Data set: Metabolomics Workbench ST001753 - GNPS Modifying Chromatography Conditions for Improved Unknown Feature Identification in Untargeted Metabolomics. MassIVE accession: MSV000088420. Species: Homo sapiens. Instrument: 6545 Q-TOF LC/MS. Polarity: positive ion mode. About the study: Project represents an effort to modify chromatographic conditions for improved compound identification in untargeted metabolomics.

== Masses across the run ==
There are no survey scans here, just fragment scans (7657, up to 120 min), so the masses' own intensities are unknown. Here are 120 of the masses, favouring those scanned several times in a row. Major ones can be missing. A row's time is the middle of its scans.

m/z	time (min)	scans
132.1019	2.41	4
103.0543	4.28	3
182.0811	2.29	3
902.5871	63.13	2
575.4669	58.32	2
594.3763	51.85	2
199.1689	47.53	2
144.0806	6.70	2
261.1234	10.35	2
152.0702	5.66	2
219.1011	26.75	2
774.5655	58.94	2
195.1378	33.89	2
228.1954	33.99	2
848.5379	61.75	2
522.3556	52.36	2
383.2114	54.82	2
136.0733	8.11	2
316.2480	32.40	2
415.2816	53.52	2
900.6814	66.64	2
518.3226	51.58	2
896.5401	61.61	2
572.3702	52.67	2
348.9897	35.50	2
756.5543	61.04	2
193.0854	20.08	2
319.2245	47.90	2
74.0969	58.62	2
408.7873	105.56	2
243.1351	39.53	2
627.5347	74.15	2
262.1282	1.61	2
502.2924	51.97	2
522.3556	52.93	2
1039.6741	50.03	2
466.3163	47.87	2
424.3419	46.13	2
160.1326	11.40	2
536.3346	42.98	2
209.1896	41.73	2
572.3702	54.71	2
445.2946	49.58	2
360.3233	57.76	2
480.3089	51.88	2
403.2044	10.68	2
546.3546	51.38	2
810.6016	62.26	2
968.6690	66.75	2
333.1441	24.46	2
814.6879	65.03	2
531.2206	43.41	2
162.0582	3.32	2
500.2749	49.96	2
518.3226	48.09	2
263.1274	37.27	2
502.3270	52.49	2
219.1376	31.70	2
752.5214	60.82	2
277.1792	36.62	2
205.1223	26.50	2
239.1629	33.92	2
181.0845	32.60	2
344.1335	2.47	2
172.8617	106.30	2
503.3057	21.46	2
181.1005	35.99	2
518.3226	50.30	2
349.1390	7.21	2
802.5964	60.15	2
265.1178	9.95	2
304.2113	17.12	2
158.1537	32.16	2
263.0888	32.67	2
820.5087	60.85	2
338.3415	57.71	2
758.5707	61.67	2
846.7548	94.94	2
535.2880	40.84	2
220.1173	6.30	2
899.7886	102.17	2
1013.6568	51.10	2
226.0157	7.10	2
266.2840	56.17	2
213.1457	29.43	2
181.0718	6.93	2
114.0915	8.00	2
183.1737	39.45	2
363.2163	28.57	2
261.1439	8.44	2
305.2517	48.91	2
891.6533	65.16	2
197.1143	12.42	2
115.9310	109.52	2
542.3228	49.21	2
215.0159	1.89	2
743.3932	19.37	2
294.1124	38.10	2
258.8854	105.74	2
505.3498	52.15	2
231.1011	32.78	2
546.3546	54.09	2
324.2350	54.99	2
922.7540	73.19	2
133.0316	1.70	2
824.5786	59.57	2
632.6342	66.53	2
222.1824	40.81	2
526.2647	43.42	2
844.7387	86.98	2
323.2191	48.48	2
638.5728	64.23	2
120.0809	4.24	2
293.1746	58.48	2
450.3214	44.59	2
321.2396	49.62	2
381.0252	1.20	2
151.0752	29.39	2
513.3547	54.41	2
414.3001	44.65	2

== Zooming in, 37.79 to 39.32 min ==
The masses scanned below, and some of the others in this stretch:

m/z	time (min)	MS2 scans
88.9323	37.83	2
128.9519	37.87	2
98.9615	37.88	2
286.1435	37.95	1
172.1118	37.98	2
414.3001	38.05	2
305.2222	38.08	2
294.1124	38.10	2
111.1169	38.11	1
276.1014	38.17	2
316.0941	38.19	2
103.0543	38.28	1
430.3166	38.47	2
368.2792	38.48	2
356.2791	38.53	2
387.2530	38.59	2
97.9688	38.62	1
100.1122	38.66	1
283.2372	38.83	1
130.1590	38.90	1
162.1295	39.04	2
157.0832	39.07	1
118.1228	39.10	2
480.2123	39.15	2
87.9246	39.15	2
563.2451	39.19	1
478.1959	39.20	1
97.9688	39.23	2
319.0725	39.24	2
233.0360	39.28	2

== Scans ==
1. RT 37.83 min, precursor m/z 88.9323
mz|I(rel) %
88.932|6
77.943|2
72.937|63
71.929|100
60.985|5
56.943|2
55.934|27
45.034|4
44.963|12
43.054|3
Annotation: Likely inorganic or metal-containing ion. (p = 0.80)

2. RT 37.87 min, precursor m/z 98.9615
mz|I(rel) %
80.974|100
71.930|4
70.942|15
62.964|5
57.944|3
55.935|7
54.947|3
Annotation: Likely inorganic or metal-containing ion. (p = 0.80)

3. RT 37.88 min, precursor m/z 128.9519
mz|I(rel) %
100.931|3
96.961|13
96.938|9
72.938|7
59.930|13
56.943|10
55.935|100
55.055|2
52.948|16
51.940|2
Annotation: Likely inorganic or metal-containing ion. (p = 0.80)

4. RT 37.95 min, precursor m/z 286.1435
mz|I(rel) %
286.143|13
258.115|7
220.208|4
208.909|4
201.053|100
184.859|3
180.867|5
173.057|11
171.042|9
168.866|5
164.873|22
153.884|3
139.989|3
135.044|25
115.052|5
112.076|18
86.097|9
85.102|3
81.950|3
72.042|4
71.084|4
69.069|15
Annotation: Tentatively Piperine, O=C(C=CC=Cc1ccc2c(c1)OCO2)N1CCCCC1 (C17H19NO3, [M+H]+).

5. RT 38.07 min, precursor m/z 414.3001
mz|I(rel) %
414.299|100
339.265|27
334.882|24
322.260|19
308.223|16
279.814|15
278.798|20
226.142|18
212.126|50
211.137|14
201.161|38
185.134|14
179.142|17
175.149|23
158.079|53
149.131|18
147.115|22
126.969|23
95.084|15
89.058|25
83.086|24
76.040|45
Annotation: Tentative composition C26H40NO3+.

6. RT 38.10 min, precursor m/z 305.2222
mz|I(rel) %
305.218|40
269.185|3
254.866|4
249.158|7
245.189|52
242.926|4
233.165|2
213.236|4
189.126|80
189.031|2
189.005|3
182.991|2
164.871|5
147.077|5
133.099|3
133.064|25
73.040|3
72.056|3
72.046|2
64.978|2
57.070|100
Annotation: Likely formula C18H28N2O2 ([M+H]+, ion C18H29N2O2+). (p = 0.75).
Peaks: m/z 57.070 C4H9+ | m/z 133.064 C9H9O+ (C9H20N2O lost) | m/z 189.126 C13H17O+ (C5H12N2O lost) | m/z 245.189 C17H25O+ (CH4N2O lost) | m/z 305.218 C18H29N2O2+ (precursor)

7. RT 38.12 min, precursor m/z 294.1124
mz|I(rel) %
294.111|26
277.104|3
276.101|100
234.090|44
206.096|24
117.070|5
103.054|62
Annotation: Neutral formula C18H15NO3 ([M+H]+); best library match oxaprozin, SMILES O=C(O)CCc1nc(-c2ccccc2)c(-c2ccccc2)o1.
Peaks: m/z 103.054 C8H7+ (C10H9NO3 lost) | m/z 117.070 C9H9+ (C9H7NO3 lost) | m/z 206.096 C15H12N+ (C3H4O3 lost) | m/z 234.090 C16H12NO+ from *Cc1nc(-c2ccccc2)c(-c2ccccc2)o1 | m/z 276.101 C18H14NO2+ (H2O lost) | m/z 294.111 C18H16NO3+ (precursor)

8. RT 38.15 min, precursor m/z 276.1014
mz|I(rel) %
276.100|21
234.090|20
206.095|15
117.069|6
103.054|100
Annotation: Appears at about the same time as scan 7, and the two masses fit one molecule, C18H15NO3, as [M+H]+ there and [M+H-H2O]+ here. [M+H-H2O]+ of C18H15NO3: oxaprozin, O=C(O)CCc1nc(-c2ccccc2)c(-c2ccccc2)o1. (p = 0.91). Likely class: Azoles.
Ranked candidates for C18H15NO3 [M+H-H2O]+: oxaprozin, O=C(O)CCc1nc(-c2ccccc2)c(-c2ccccc2)o1 (0.91) | not listed (0.09)
Peaks: m/z 103.054 C8H7+ (C10H7NO2 lost) | m/z 117.069 C9H9+ (C9H5NO2 lost) | m/z 206.095 C15H12N+ (C3H2O2 lost) | m/z 234.090 C16H12NO+ (C2H2O lost) | m/z 276.100 C18H14NO2+ (precursor)

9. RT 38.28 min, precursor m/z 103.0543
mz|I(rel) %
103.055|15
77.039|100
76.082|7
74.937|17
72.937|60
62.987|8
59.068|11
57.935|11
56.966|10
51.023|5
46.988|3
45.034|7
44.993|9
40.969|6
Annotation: Tentative composition C8H7+. The call may need more than this one scan.

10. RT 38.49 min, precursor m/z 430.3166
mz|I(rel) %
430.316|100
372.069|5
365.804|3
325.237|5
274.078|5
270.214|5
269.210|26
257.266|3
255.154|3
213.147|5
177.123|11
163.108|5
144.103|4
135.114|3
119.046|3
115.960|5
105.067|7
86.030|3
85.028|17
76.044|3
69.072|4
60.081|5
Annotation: Level 3: CAR 16:1;O2 | C23H43NO6 | [M+H]+.
Peaks: m/z 60.081 C3H10N+ | m/z 85.028 C4H5O2+ | m/z 269.210 C16H29O3+ (C7H15NO3 lost) | m/z 325.237 C19H33O4+ (C4H11NO2 lost) | m/z 430.316 C23H44NO6+ (precursor)

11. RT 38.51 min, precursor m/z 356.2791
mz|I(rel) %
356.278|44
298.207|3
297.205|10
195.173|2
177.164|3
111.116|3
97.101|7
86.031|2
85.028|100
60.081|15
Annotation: Level 3: CAR 13:1 | C20H37NO4 | [M+H]+.
Peaks: m/z 60.081 C3H10N+ | m/z 85.028 C4H5O2+ | m/z 97.101 C7H13+ | m/z 297.205 C17H29O4+ (C3H9N lost) | m/z 356.278 C20H38NO4+ (precursor)

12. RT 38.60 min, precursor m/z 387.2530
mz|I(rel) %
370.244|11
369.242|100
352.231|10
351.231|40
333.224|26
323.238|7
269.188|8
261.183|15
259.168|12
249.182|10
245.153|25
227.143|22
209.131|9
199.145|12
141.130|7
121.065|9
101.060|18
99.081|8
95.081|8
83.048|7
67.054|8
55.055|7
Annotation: Ion formula C24H35O4+; adduct and structure open. (p = 0.99).
Peaks: m/z 67.054 C5H7+ | m/z 99.081 C6H11O+ | m/z 101.060 C5H9O2+ | m/z 121.065 C8H9O+ | m/z 209.131 C16H17+ (C8H18O4 lost) | m/z 227.143 C16H19O+ (C8H16O3 lost) | m/z 245.153 C16H21O2+ (C8H14O2 lost) | m/z 259.168 C17H23O2+ (C7H12O2 lost) | m/z 261.183 C17H25O2+ (C7H10O2 lost) | m/z 351.231 C24H31O2+ (2 H2O lost) | m/z 369.242 C24H33O3+ (H2O lost)

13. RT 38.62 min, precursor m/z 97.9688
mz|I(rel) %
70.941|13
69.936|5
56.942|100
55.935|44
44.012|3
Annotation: Likely inorganic or metal-containing ion. (p = 0.80)

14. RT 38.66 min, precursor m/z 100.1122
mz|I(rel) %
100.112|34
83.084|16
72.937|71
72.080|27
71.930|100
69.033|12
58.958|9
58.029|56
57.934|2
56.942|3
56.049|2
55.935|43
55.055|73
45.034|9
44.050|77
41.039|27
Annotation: Likely formula C6H13N ([M+H]+, ion C6H14N+).

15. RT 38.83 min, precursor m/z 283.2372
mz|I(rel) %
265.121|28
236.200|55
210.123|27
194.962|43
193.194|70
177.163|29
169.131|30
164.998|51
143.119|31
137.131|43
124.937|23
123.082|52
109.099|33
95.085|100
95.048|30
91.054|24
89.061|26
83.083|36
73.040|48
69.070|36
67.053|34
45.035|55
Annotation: Formula candidates: C16H31N2O2+ 0.17. Low-mass fragments fit 137.131 C10H17+, 95.085 C7H11+, 91.054 C7H7+, 73.040 C2H5N2O+, 69.070 C5H9+, 67.053 C5H7+.

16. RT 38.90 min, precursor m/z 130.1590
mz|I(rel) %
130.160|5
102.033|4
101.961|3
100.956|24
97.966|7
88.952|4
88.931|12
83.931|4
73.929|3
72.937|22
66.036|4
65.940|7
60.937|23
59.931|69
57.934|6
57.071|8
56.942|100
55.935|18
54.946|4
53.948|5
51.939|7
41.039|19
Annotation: Ion formula C8H20N+; adduct and structure open. This scan alone may not settle the call. Some main peaks are unassigned, so the spectrum may be mixed.

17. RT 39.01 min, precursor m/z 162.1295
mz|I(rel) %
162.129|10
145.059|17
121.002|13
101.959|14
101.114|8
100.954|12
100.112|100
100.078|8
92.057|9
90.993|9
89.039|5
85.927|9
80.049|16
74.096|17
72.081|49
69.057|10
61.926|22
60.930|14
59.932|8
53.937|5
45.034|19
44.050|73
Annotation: Low-mass fragments fit 100.112 C6H14N+, 74.096 C4H12N+.

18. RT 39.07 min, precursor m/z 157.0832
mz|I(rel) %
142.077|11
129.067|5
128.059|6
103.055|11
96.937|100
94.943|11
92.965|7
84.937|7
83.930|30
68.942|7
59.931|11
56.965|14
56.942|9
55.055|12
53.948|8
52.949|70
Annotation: Likely inorganic or metal-containing ion. (p = 0.80)

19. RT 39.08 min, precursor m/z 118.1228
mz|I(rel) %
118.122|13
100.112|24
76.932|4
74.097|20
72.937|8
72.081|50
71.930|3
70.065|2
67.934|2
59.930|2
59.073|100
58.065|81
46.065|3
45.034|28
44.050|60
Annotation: Ion formula C6H16NO+; adduct and structure open. (p = 1.00).
Peaks: m/z 44.050 C2H6N+ (C4H10O lost) | m/z 45.034 C2H5O+ (C4H11N lost) | m/z 58.065 C3H8N+ (C3H8O lost) | m/z 72.081 C4H10N+ (C2H6O lost) | m/z 74.097 C4H12N+ (C2H4O lost) | m/z 100.112 C6H14N+ (H2O lost) | m/z 118.122 C6H16NO+ (precursor)

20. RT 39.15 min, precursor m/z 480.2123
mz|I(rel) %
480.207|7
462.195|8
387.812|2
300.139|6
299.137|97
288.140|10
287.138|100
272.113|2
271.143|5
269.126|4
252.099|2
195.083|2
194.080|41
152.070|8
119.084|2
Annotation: Likely formula C26H29N3O6 ([M+H]+, ion C26H30N3O6+). (p = 0.94).
Ranked candidates for C26H29N3O6 [M+H]+: C=CC1=C(C)C(=Cc2[nH]c(Cc3[nH]c(C=O)c(C)c3CCC(=O)O)c(CCC(=O)O)c2C)NC1=O (0.18) | C=CC1=C(C)C(=O)NC1=Cc1[nH]c(Cc2[nH]c(C=O)c(C)c2CCC(=O)O)c(CCC(=O)O)c1C (0.18) | not listed (0.64)
Peaks: m/z 152.070 C8H10NO2+ | m/z 271.143 C16H19N2O2+ | m/z 287.138 C16H19N2O3+ (C10H11NO3 lost) | m/z 299.137 C17H19N2O3+ (C9H11NO3 lost) | m/z 480.207 C26H30N3O6+ (precursor)

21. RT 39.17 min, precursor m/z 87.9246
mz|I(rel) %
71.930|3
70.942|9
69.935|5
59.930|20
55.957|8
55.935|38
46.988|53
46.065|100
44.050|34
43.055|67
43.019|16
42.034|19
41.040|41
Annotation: Mass differences fit CO to 59.930.

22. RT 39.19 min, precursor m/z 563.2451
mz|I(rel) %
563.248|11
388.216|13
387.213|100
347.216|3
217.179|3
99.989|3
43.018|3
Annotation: Likely formula C27H40O11 ([M+Na]+, ion C27H40NaO11+). (p = 0.93).
Ranked candidates for C27H40O11 [M+Na]+: CC12CCC(OC3OC(C(=O)O)C(O)C(O)C3O)CC1CCC1C2C(=O)CC2(C)C1CCC2(O)C(=O)CO (0.14) | not listed (0.86)
Peaks: m/z 387.213 C21H32NaO5+ (C6H8O6 lost) | m/z 563.248 C27H40NaO11+ (precursor)

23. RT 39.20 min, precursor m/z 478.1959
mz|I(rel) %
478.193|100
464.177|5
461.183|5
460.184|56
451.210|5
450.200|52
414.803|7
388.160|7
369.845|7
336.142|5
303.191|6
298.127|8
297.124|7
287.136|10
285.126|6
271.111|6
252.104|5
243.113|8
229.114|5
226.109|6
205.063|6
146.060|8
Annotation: Tentative composition C26H28N3O6+. (p = 0.54).
Peaks: m/z 146.060 C9H8NO+ | m/z 205.063 C13H7N3+• | m/z 226.109 C14H14N2O+• | m/z 243.113 C14H15N2O2+ | m/z 271.111 C20H15O+ | m/z 285.126 C21H17O+ (C5H11N3O5 lost) | m/z 287.136 C13H21NO6+• | m/z 297.124 C17H17N2O3+ (C9H11NO3 lost) | m/z 298.127 C14H20NO6+ (C12H8N2 lost) | m/z 336.142 C17H22NO6+ (C9H6N2 lost) | m/z 388.160 C20H24N2O6+• | m/z 450.200 C25H28N3O5+ (CO lost) | m/z 460.184 C26H26N3O5+ (H2O lost) | m/z 478.193 C26H28N3O6+ (precursor)

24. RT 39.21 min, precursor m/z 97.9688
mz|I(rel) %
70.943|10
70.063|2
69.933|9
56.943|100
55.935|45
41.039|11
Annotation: Likely inorganic or metal-containing ion. (p = 0.80)

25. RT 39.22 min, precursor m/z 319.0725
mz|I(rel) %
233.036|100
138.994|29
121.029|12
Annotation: [M+H]+ of C17H15ClO4: Fenofibric acid, CC(C)(Oc1ccc(C(=O)c2ccc(Cl)cc2)cc1)C(=O)O. (p = 0.97).
Ranked candidates for C17H15ClO4 [M+H]+: Fenofibric acid, CC(C)(Oc1ccc(C(=O)c2ccc(Cl)cc2)cc1)C(=O)O (0.97) | not listed (0.03)
Peaks: m/z 121.029 C7H5O2+ (C10H11ClO2 lost) | m/z 138.994 C7H4ClO+ from *C(=O)c1ccc(Cl)cc1 | m/z 233.036 C13H10ClO2+ from *Oc1ccc(C(=O)c2ccc(Cl)cc2)cc1

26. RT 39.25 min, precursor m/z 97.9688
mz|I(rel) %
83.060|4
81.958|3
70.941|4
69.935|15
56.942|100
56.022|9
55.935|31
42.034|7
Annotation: Likely inorganic or metal-containing ion. (p = 0.80)

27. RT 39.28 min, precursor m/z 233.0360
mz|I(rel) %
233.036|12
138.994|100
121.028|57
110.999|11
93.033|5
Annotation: Likely formula C13H9ClO2 ([M+H]+, ion C13H10ClO2+). (p = 0.99).
Ranked candidates for C13H9ClO2 [M+H]+: 4-Chloro-4'-hydroxybenzophenone, O=C(c1ccc(O)cc1)c1ccc(Cl)cc1 (0.07) | (4-chlorophenyl)-(2-hydroxyphenyl)methanone, O=C(c1ccc(Cl)cc1)c1ccccc1O (0.04) | not listed (0.89)
Peaks: m/z 93.033 C6H5O+ (C7H5ClO lost) | m/z 110.999 C6H4Cl+ (C7H6O2 lost) | m/z 121.028 C7H5O2+ (C6H5Cl lost) | m/z 138.994 C7H4ClO+ (C6H6O lost) | m/z 233.036 C13H10ClO2+ (precursor)

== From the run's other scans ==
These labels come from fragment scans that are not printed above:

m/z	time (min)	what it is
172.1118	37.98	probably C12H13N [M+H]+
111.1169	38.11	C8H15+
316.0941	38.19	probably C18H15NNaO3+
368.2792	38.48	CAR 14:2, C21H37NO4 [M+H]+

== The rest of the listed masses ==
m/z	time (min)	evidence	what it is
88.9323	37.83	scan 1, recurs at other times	probably an inorganic or metal-containing ion (perhaps background, or a peak's tail)
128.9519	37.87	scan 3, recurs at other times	probably an inorganic or metal-containing ion (perhaps background, or a peak's tail)
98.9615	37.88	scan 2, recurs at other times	probably an inorganic or metal-containing ion (perhaps background, or a peak's tail)
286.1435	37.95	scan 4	tentatively Piperine, C17H19NO3 [M+H]+
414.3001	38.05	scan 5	tentatively C26H40NO3+
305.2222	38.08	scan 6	probably C18H28N2O2 [M+H]+
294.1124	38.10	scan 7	putatively oxaprozin, C18H15NO3 [M+H]+
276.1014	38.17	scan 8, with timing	probably [M+H-H2O]+ of the molecule that gives 294.1124 (putatively oxaprozin)
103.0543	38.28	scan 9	tentatively C8H7+
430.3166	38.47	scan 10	CAR 16:1;O2, C23H43NO6 [M+H]+
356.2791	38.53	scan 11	CAR 13:1, C20H37NO4 [M+H]+
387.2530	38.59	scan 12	C24H35O4+
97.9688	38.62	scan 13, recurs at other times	probably an inorganic or metal-containing ion (perhaps background, or a peak's tail)
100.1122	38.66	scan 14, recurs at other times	probably C6H13N [M+H]+ (perhaps background, or a peak's tail)
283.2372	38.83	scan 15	unassigned
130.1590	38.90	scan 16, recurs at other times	probably C8H20N+ (the spectrum may be mixed) (perhaps background, or a peak's tail)
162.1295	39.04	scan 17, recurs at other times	unassigned (perhaps background, or a peak's tail)
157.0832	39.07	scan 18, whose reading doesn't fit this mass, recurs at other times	unassigned (perhaps background, or a peak's tail)
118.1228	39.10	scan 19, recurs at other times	C6H16NO+ (perhaps background, or a peak's tail)
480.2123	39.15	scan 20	probably C26H29N3O6 [M+H]+
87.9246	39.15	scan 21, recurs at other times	unassigned (perhaps background, or a peak's tail)
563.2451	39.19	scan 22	probably C27H40O11 [M+Na]+
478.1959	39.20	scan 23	tentatively C26H28N3O6+
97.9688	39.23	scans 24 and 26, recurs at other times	probably an inorganic or metal-containing ion (perhaps background, or a peak's tail)
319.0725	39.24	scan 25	Fenofibric acid, C17H15ClO4 [M+H]+
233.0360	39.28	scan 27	probably C13H9ClO2 [M+H]+

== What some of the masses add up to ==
- At 38.10 min, 2 masses probably come from one molecule, putatively oxaprozin (C18H15NO3): 294.1124 [M+H]+ and 276.1014 [M+H-H2O]+.